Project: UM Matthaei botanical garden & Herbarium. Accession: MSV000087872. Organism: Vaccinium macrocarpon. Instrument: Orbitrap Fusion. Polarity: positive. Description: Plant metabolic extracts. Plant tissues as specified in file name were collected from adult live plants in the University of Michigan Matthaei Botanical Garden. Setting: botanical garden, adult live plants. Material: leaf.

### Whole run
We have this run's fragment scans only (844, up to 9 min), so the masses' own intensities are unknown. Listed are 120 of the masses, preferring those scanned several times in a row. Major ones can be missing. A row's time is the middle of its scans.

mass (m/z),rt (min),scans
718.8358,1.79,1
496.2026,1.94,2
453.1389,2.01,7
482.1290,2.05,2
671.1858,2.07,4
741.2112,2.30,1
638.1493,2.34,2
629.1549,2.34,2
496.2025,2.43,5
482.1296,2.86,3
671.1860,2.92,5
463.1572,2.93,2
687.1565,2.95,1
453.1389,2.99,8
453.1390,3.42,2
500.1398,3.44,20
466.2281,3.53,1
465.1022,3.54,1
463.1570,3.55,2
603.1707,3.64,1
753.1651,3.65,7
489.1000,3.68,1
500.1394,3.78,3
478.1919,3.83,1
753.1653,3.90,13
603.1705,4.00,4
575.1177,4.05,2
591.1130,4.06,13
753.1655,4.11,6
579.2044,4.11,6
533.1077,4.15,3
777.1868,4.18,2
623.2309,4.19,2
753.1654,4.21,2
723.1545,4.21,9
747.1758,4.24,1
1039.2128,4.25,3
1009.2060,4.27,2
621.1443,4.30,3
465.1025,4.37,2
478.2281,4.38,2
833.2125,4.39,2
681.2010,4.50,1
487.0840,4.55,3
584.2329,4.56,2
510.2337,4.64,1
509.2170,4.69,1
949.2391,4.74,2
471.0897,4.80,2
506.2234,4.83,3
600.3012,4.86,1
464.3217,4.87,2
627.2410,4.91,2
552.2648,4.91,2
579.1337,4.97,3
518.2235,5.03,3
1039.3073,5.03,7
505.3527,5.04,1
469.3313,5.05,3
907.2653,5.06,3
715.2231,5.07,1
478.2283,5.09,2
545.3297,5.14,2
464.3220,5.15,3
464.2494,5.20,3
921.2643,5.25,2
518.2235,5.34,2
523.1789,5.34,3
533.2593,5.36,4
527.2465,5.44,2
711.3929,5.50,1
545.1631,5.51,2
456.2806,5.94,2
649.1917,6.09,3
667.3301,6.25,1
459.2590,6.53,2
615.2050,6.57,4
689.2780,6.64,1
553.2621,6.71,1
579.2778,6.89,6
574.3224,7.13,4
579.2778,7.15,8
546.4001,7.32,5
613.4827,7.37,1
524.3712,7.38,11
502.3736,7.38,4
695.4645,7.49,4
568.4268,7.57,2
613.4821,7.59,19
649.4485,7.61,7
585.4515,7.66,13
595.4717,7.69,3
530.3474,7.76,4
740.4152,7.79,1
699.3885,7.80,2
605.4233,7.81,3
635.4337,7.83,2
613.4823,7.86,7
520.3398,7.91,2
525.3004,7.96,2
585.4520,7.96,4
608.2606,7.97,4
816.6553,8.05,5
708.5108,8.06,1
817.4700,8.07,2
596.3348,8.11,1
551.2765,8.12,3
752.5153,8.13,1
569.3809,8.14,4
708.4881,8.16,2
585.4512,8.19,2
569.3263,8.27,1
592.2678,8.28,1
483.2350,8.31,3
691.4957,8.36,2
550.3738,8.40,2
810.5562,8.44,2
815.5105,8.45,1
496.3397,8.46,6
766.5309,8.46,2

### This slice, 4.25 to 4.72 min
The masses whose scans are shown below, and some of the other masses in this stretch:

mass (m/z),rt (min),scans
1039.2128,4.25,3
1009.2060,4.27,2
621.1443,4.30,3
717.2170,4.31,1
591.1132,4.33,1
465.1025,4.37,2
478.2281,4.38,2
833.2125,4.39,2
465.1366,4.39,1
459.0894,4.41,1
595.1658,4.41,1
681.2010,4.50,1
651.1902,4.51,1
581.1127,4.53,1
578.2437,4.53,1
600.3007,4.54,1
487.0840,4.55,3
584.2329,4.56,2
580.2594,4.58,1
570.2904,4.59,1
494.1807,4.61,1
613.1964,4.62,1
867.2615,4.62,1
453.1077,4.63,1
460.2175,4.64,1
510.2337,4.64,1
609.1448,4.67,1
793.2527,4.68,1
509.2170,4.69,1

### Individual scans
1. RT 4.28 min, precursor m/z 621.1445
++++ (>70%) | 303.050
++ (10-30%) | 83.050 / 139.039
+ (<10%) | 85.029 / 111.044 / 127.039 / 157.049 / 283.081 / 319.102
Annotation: The ion is C28H29O16+. Likely class: Flavonoids.

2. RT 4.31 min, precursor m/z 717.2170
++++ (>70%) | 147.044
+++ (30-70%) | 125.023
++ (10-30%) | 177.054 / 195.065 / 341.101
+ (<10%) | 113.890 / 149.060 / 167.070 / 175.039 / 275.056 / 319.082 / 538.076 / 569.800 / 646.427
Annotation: Low-mass fragments fit 125.023 C6H5O3+. Tentative formulas, best first: C38H37O14+ 0.61. Top candidate: [M+H]+ of C38H36O14.

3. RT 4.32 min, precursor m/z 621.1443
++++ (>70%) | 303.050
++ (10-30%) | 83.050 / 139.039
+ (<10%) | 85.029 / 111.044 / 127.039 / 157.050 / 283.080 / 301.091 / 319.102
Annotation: The ion is C28H29O16+. Likely class: Flavonoids.

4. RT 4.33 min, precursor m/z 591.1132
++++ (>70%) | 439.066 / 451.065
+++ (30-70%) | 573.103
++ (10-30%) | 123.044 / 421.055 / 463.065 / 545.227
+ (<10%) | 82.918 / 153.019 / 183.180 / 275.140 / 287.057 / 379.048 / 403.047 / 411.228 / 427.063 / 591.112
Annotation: Likely formula C30H22O13 ([M+H]+, ion C30H23O13+).
Possible structures for C30H22O13 [M+H]+ (probability):
- O=C1c2c(O)cc(O)cc2OC2(c3ccc(O)c(O)c3)Oc3cc(O)c4c(c3C12O)OC(c1ccc(O)c(O)c1)C(O)C4 (in silico) (0.10)
- O=C1c2c(O)cc(O)cc2OC12c1c(cc(O)c3c1OC(c1ccc(O)c(O)c1)C(O)C3)OC2(O)c1ccc(O)c(O)c1 (in silico) (0.04)
- not listed (0.86)

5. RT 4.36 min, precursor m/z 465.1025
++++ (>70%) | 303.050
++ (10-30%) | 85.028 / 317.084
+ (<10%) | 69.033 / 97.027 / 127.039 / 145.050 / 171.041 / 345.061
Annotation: Level 2: Hyperoside | C21H20O12 | [M+H]+ | OCC1OC(Oc2c(-c3ccc(O)c(O)c3)oc3cc(O)cc(O)c3c2=O)C(O)C(O)C1O The spectrum does not separate it from Isoquercitroside (O=c1c(OC2OC(C(O)CO)C(O)C2O)c(-c2ccc(O)c(O)c2)oc2cc(O)cc(O)c12).

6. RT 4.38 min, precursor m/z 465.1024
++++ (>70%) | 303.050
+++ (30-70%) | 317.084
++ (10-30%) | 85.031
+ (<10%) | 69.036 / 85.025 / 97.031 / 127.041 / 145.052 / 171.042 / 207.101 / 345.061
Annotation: Precursor loses C6H10O5 to 303.050. The ion is C21H21O12+. This scan alone may not settle the call.

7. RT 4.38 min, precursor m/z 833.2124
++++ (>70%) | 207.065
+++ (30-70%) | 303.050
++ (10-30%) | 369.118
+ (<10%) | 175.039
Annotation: [M+H]+ of C38H40O21; a weak lead is Quercetin 3-(6'''-sinapylglucosyl)(1->2)-galactoside, COc1cc(C=CC(=O)OCC2OC(OC3C(Oc4c(-c5ccc(O)c(O)c5)oc5cc(O)cc(O)c5c4=O)OC(CO)C(O)C3O)C(O)C(O)C2O)cc(OC)c1O or something close to it.
Possible structures for C38H40O21 [M+H]+ (probability):
- Quercetin 3-(6'''-sinapylglucosyl)(1->2)-galactoside, COc1cc(C=CC(=O)OCC2OC(OC3C(Oc4c(-c5ccc(O)c(O)c5)oc5cc(O)cc(O)c5c4=O)OC(CO)C(O)C3O)C(O)C(O)C2O)cc(OC)c1O (0.22)
- COc1cc(C=CC(=O)OC2C(OC3C(Oc4c(-c5ccc(O)c(O)c5)oc5cc(O)cc(O)c5c4=O)OC(CO)C(O)C3O)OC(CO)C(O)C2O)cc(OC)c1O (in silico) (0.04)
- COc1cc(C=CC(=O)OCC2OC(Oc3c(-c4ccc(O)c(O)c4)oc4cc(O)cc(O)c4c3=O)C(OC3OC(CO)C(O)C(O)C3O)C(O)C2O)cc(OC)c1O (in silico) (0.04)
- not listed (0.70)

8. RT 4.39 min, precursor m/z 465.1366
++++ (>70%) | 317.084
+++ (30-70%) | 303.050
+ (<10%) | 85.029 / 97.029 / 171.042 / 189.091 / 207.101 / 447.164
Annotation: Likely formula C20H26O11 ([M+Na]+, ion C20H26NaO11+). Likely class: Cinnamic acids and derivatives.
Possible structures for C20H26O11 [M+Na]+ (probability):
- O=C(C=Cc1ccccc1)OC1OC(COC2OCC(O)C(O)C2O)C(O)C(O)C1O (0.17)
- 1-O-E-Cinnamoyl-(6-arabinosylglucose), O=C(C=Cc1ccccc1)OC1OC(COC2OC(CO)C(O)C2O)C(O)C(O)C1O (0.06)
- not listed (0.77)

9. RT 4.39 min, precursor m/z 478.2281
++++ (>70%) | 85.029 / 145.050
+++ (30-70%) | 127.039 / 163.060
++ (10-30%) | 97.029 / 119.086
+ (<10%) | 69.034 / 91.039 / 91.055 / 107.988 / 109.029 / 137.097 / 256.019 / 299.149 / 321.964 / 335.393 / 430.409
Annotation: Likely formula C21H32O11 ([M+NH4]+, ion C21H36NO11+).

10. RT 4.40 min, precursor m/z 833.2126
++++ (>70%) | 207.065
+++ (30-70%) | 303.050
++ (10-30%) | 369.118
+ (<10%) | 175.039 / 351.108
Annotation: [M+H]+ of C38H40O21; a weak lead is Quercetin 3-(6'''-sinapylglucosyl)(1->2)-galactoside, COc1cc(C=CC(=O)OCC2OC(OC3C(Oc4c(-c5ccc(O)c(O)c5)oc5cc(O)cc(O)c5c4=O)OC(CO)C(O)C3O)C(O)C(O)C2O)cc(OC)c1O or something close to it.
Possible structures for C38H40O21 [M+H]+ (probability):
- Quercetin 3-(6'''-sinapylglucosyl)(1->2)-galactoside, COc1cc(C=CC(=O)OCC2OC(OC3C(Oc4c(-c5ccc(O)c(O)c5)oc5cc(O)cc(O)c5c4=O)OC(CO)C(O)C3O)C(O)C(O)C2O)cc(OC)c1O (0.22)
- COc1cc(C=CC(=O)OC2C(OC3C(Oc4c(-c5ccc(O)c(O)c5)oc5cc(O)cc(O)c5c4=O)OC(CO)C(O)C3O)OC(CO)C(O)C2O)cc(OC)c1O (in silico) (0.04)
- COc1cc(C=CC(=O)OCC2OC(Oc3c(-c4ccc(O)c(O)c4)oc4cc(O)cc(O)c4c3=O)C(OC3OC(CO)C(O)C(O)C3O)C(O)C2O)cc(OC)c1O (in silico) (0.04)
- not listed (0.70)

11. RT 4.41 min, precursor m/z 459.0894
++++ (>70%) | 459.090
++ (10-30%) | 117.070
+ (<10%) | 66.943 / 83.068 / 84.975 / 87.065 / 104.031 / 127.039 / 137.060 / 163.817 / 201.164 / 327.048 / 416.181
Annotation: Precursor loses C5H8O4 to 327.048. Likely formula C20H20O11 ([M+Na]+, ion C20H20NaO11+). This ion alone may not settle the call.

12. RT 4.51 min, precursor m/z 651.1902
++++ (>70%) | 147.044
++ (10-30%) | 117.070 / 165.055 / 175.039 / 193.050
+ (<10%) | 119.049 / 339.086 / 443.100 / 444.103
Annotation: Tentative composition C30H35O16+.

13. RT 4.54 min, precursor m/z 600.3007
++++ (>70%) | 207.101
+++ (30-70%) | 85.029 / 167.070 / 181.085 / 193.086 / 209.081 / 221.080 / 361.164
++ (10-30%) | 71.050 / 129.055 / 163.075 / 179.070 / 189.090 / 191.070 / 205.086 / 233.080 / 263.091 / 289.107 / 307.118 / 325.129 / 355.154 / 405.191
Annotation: Tentative composition C29H46NO12+.

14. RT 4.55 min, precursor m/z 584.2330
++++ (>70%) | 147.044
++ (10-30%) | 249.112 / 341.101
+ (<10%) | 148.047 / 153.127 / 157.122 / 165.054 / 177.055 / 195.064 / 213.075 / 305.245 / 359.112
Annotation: Likely formula C27H34O13 ([M+NH4]+, ion C27H38NO13+).

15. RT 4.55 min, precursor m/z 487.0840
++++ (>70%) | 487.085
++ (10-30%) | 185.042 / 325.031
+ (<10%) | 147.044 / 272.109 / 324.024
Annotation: Precursor loses C6H10O5 to 325.031. [M+Na]+ of C21H20O12; a weak lead is Hyperoside, O=c1c(OC2OC(CO)C(O)C(O)C2O)c(-c2ccc(O)c(O)c2)oc2cc(O)cc(O)c12 or something close to it. Likely class: Flavonoids.

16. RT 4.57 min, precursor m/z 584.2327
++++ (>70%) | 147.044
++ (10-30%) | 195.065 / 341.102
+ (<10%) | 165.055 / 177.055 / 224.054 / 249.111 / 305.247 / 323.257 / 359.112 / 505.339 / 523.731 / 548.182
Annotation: Likely formula C27H34O13 ([M+NH4]+, ion C27H38NO13+).

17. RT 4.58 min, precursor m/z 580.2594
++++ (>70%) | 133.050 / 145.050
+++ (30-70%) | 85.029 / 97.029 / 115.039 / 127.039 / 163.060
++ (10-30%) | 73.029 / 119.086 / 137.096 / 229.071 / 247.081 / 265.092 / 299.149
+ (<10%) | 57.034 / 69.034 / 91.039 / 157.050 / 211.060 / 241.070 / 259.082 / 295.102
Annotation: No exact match. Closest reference: Phenylethyl primeveroside, OC1COC(OCC2OC(OCCc3ccccc3)C(O)C(O)C2O)C(O)C1O ([M+NH4]+ 434.2021), shifted by +146.0579 (+C6H10O4). Likely C25H38O14, observed as [M+NH4]+. The link is tentative.

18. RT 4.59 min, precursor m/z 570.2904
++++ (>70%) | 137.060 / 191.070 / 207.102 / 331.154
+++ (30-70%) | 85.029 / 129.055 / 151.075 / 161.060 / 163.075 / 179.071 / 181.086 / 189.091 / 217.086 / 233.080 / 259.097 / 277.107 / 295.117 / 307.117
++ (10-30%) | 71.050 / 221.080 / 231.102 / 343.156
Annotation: Likely formula C28H40O11 ([M+NH4]+, ion C28H44NO11+).

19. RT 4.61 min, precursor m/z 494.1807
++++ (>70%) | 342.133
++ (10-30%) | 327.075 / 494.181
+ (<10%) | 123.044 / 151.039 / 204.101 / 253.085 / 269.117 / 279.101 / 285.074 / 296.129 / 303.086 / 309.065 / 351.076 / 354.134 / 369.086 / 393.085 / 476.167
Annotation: Tentative formulas, best first: C27H28NO8+ 0.83; C19H32N3O10S+ 0.16. Top candidate: [M+H]+ of C27H27NO8.

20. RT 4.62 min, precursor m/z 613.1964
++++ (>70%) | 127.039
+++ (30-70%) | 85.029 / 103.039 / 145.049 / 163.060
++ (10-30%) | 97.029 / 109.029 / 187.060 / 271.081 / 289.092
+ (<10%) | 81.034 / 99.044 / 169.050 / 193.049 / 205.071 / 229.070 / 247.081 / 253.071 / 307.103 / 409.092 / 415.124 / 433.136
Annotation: Precursor loses C12H20O10 to 289.092. Likely formula C24H36O18 ([M+H]+, ion C24H37O18+).

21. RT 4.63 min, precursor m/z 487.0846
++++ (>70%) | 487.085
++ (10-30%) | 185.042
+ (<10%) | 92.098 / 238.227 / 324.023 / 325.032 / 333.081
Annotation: Precursor loses C6H10O5 to 325.032. [M+Na]+ of C21H20O12; a weak lead is Hyperoside, O=c1c(OC2OC(CO)C(O)C(O)C2O)c(-c2ccc(O)c(O)c2)oc2cc(O)cc(O)c12 or something close to it. Likely class: Flavonoids.

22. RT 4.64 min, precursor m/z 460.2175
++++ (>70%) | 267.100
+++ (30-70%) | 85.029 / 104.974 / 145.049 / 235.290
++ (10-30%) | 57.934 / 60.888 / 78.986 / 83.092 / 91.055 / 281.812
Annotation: The ion is C21H34NO10+. This scan alone may not settle the call.

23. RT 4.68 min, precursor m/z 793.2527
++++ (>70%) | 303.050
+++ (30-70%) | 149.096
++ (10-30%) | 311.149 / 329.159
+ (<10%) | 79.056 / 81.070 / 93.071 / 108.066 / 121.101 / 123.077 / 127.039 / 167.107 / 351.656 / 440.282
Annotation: Likely formula C37H44O19 ([M+H]+, ion C37H45O19+).

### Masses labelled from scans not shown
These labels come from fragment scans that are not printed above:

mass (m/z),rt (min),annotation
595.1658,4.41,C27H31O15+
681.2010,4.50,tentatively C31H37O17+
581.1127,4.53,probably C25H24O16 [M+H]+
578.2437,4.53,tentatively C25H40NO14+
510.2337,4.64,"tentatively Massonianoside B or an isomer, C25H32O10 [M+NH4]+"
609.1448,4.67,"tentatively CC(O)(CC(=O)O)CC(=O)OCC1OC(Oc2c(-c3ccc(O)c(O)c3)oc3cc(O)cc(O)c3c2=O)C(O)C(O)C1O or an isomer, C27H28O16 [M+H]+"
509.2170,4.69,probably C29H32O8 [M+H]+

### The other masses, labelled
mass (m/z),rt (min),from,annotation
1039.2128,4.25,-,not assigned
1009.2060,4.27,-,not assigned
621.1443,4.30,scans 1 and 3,C28H29O16+
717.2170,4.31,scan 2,not assigned
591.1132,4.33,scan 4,probably C30H22O13 [M+H]+
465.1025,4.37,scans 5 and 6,"putatively Hyperoside or an isomer, C21H20O12 [M+H]+"
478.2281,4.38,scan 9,probably C21H32O11 [M+NH4]+
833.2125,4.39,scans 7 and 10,"tentatively Quercetin 3-(6'''-sinapylglucosyl)(1->2)-galactoside or an isomer, C38H40O21 [M+H]+"
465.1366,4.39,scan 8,probably C20H26O11 [M+Na]+
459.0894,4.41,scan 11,probably C20H20O11 [M+Na]+
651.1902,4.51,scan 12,tentatively C30H35O16+
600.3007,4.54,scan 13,tentatively C29H46NO12+
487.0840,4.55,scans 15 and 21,"tentatively Hyperoside or an isomer, C21H20O12 [M+Na]+"
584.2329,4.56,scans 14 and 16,probably C27H34O13 [M+NH4]+
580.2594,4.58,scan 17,probably C25H38O14 [M+NH4]+
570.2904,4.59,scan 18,probably C28H40O11 [M+NH4]+
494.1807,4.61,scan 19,not assigned
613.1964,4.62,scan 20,probably C24H36O18 [M+H]+
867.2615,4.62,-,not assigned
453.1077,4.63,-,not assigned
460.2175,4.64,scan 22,probably C21H34NO10+
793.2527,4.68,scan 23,probably C37H44O19 [M+H]+